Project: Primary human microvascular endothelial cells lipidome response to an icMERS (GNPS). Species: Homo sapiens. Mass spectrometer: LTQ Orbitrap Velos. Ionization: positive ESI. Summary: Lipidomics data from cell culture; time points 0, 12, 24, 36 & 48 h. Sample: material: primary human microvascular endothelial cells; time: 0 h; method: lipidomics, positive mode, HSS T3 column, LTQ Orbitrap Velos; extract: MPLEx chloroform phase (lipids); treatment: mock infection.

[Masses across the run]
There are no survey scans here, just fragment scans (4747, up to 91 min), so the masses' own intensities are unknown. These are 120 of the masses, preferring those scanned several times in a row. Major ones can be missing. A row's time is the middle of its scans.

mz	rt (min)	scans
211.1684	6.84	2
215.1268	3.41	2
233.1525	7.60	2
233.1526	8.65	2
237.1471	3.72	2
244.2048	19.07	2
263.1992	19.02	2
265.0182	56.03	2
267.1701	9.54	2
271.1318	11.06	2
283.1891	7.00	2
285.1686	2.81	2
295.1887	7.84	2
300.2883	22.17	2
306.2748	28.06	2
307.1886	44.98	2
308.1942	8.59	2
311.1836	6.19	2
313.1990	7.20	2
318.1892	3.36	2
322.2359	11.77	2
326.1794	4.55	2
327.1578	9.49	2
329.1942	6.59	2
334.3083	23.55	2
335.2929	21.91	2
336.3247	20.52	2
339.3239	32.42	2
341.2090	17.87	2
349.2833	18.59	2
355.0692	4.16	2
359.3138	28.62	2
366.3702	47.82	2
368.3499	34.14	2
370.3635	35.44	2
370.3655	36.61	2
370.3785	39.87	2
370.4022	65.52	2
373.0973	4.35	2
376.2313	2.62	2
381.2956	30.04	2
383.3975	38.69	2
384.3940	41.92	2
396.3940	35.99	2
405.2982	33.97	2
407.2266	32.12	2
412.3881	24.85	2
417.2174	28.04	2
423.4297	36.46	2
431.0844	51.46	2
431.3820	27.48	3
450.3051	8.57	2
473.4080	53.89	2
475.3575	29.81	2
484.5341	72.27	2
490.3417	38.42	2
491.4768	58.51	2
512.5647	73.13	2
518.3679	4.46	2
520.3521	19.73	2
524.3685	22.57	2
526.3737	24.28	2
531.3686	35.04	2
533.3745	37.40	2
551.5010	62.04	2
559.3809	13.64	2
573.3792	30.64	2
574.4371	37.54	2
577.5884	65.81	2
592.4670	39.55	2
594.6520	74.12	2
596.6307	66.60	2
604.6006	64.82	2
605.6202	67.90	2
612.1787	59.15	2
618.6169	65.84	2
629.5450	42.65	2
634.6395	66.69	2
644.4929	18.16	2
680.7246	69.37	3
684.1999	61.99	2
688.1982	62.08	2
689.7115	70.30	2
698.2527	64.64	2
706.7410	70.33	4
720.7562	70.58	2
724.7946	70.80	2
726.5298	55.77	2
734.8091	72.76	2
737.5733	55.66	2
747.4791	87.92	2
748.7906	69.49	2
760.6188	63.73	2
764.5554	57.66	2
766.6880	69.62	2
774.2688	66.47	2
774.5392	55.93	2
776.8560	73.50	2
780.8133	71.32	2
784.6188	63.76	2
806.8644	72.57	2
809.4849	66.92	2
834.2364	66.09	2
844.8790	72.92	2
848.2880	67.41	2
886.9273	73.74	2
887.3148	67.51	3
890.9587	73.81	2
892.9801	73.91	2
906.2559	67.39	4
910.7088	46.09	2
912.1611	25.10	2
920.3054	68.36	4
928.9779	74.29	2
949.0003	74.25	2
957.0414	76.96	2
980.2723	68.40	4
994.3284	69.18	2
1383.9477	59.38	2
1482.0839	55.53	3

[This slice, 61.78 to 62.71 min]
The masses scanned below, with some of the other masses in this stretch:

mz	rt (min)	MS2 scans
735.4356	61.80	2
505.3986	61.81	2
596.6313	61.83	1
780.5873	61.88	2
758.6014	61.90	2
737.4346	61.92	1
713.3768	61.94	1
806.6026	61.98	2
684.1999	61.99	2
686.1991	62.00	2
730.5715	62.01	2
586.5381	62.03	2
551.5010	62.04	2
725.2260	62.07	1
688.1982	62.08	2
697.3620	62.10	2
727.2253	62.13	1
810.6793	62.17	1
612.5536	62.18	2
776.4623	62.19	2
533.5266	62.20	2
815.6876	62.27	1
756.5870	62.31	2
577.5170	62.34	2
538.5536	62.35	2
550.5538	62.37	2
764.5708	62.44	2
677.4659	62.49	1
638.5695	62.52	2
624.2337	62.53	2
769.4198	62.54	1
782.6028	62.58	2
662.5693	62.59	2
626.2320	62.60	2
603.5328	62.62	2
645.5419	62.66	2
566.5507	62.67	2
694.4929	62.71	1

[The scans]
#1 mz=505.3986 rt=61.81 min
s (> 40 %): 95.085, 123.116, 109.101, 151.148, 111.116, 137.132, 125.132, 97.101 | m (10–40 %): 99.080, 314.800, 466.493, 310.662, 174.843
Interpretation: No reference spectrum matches. Formula: undetermined. Fragments with one fitting formula: 151.148 C11H19+, 137.132 C10H17+, 125.132 C9H17+, 123.116 C9H15+, 111.116 C8H15+, 109.101 C8H13+, 97.101 C7H13+, 95.085 C7H11+.

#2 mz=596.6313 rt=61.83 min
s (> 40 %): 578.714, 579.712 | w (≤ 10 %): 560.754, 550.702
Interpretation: Tentative composition C39H82NO2+.

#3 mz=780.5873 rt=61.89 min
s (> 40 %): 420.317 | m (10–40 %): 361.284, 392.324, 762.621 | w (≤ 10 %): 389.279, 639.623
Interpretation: Tentative composition C45H83NO7P+.

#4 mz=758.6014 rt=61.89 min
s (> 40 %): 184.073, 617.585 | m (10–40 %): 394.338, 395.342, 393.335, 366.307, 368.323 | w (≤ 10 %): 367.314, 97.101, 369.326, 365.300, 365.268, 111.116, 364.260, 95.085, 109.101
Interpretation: Tentative composition C43H85NO7P+.
Peaks:
  95.085 = C7H11+
  97.101 = C7H13+
  111.116 = C8H15+
  184.073 = C5H15NO4P+
  364.260 = C18H39NO4P+
  365.268 = C22H37O4+
  393.335 = C25H45O3+
  617.585 = C41H77O3+

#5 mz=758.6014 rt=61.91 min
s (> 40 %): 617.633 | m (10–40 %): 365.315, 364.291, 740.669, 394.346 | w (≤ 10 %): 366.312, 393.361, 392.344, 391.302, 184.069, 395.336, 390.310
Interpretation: Tentative composition C43H85NO7P+. A better scan would help confirm this.

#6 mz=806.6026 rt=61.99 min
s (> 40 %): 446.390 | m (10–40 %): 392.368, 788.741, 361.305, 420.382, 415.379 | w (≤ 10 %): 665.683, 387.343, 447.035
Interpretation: Tentative composition C47H85NO7P+.
Peaks:
  415.379 = C28H49NO+•
  420.382 = C27H50NO2+

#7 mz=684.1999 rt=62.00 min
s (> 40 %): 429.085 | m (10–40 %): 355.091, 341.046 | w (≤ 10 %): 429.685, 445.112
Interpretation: Reads as siloxane background ion. A better scan would help confirm this.

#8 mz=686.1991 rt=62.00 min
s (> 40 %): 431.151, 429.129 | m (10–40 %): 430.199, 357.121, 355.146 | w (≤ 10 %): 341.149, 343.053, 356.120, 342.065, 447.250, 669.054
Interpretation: Reads as siloxane background ion. A better scan would help confirm this.

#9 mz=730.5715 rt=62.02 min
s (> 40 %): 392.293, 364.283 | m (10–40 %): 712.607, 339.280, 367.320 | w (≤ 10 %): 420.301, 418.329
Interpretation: Tentative composition C41H81NO7P+.
Peaks:
  364.283 = C22H38NO3+
  367.320 = C23H43O3+
  392.293 = C27H38NO+

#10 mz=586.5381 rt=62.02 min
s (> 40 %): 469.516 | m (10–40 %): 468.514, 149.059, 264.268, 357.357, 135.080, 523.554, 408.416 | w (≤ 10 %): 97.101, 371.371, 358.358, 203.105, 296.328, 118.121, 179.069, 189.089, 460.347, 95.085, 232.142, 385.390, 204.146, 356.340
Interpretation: Tentative composition C35H72NO5+.

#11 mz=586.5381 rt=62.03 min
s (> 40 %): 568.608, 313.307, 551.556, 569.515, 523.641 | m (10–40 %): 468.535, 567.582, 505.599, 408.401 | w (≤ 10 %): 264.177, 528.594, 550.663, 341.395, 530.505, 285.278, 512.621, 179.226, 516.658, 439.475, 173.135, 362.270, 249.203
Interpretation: Tentative composition C35H72NO5+. A better scan would help confirm this.

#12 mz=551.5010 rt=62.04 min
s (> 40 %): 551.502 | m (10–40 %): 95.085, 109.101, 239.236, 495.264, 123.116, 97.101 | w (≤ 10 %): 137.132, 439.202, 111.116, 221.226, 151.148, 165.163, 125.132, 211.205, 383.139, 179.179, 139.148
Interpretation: Composition C35H67O4+; not identified further. Class: Glycerolipids.
Peaks:
  95.085 = C7H11+
  97.101 = C7H13+
  109.101 = C8H13+
  111.116 = C8H15+
  123.116 = C9H15+
  125.132 = C9H17+
  137.132 = C10H17+
  151.148 = C11H19+
  165.163 = C12H21+
  211.205 = C14H27O+
  221.226 = C16H29+
  239.236 = C16H31O+
  551.502 = C35H67O4+ precursor

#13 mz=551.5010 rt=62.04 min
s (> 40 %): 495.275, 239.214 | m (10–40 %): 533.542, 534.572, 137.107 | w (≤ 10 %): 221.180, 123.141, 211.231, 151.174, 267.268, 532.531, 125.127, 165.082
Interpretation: Composition C35H67O4+; not identified further. A better scan would help confirm this.

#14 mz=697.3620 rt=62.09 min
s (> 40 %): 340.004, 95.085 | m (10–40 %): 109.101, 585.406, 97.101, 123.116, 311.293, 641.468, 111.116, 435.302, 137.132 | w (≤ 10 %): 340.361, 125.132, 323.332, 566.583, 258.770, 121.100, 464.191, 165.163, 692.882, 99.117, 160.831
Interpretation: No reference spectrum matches. Formula: undetermined. Fragments with one fitting formula: 165.163 C12H21+, 137.132 C10H17+, 125.132 C9H17+, 123.116 C9H15+, 111.116 C8H15+, 109.101 C8H13+, 99.117 C7H15+, 97.101 C7H13+, 95.085 C7H11+.

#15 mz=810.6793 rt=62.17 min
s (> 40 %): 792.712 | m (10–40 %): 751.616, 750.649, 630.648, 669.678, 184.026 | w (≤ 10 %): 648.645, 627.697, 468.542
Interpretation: Tentative composition C48H92NO8+. A better scan would help confirm this. Some main peaks are unassigned, so the spectrum may be mixed.

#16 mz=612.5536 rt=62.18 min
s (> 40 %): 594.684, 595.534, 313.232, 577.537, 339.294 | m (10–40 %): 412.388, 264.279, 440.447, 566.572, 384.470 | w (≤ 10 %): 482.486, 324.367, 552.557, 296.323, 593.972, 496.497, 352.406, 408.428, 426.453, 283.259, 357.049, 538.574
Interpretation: Tentative composition C37H74NO5+. Some main peaks are unassigned, so the spectrum may be mixed.

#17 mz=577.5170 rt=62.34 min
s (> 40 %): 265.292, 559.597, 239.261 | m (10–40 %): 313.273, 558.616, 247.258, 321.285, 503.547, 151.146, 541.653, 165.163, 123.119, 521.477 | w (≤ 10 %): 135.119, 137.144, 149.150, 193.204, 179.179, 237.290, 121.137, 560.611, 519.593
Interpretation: Tentative composition C37H69O4+.

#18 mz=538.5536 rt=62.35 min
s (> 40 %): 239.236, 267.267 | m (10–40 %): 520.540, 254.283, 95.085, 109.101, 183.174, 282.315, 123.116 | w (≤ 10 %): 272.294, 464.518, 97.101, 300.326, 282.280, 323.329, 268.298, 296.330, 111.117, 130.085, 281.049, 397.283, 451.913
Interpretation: Likely formula C35H71NO2 ([M+H]+, ion C35H72NO2+).
Peaks:
  95.085 = C7H11+
  97.101 = C7H13+
  109.101 = C8H13+
  111.117 = C8H15+
  123.116 = C9H15+
  130.085 = C6H12NO2+
  183.174 = C12H23O+
  239.236 = C16H31O+
  254.283 = C17H36N+
  267.267 = C18H35O+
  268.298 = C18H38N+
  272.294 = C17H38NO+
  282.315 = C19H40N+
  296.330 = C20H42N+
  300.326 = C19H42NO+
  323.329 = C22H43O+
  464.518 = C32H66N+ loss of C3H6O2

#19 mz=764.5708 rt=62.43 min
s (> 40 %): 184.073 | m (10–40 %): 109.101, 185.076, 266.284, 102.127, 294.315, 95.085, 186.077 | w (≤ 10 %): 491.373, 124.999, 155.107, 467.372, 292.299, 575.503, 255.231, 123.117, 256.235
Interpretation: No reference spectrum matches. Formula: undetermined. Fragments with one fitting formula: 155.107 C9H15O2+, 109.101 C8H13+, 102.127 C6H16N+, 95.085 C7H11+.

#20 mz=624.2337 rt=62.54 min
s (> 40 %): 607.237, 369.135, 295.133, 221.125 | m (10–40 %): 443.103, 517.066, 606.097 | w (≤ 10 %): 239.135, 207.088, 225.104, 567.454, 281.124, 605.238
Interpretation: Reads as siloxane background ion. A better scan would help confirm this.

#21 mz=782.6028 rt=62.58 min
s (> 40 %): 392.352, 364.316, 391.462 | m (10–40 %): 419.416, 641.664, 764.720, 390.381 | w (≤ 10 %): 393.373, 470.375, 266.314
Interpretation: Composition C45H85NO7P+; not identified further. A better scan would help confirm this.

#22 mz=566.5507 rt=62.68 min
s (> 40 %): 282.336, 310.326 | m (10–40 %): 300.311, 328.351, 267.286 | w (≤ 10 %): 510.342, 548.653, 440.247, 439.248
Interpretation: Tentative composition C36H72NO3+. A better scan would help confirm this. Some main peaks are unassigned, so the spectrum may be mixed.

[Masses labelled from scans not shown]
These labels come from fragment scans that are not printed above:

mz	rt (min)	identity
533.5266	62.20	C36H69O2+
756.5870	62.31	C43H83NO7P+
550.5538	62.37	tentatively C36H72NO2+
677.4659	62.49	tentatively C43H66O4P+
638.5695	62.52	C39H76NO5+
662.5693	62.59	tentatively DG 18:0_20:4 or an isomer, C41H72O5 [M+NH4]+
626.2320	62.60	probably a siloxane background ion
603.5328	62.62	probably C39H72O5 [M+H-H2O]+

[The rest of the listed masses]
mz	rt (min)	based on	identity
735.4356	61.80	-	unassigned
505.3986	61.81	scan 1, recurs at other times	unassigned (perhaps background, or a peak's tail)
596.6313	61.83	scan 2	tentatively C39H82NO2+
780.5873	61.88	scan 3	tentatively C45H83NO7P+
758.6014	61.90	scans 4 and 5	tentatively C43H85NO7P+
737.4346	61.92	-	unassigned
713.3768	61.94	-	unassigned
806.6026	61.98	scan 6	tentatively C47H85NO7P+
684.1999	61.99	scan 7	probably a siloxane background ion
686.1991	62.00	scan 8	probably a siloxane background ion
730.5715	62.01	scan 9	tentatively C41H81NO7P+
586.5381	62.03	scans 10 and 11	tentatively C35H72NO5+
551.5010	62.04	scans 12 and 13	C35H67O4+
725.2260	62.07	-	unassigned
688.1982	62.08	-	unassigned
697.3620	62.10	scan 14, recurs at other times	unassigned (perhaps background, or a peak's tail)
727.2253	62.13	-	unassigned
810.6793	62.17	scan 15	tentatively C48H92NO8+ (the spectrum may be mixed)
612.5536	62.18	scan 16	tentatively C37H74NO5+ (the spectrum may be mixed)
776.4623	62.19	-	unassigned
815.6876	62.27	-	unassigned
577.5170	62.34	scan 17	tentatively C37H69O4+
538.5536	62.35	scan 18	probably C35H71NO2 [M+H]+
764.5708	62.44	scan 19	unassigned
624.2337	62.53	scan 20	probably a siloxane background ion
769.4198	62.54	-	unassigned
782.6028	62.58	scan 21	probably C45H85NO7P+
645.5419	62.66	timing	probably [M+H]+ of the molecule that gives 662.5693 (tentatively DG 18:0_20:4 or an isomer)
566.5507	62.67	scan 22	tentatively C36H72NO3+ (the spectrum may be mixed)
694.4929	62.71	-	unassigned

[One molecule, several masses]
- At 62.59 min, 2 masses probably come from one molecule, tentatively DG 18:0_20:4 or an isomer (C41H72O5): 662.5693 [M+NH4]+ and 645.5419 [M+H]+.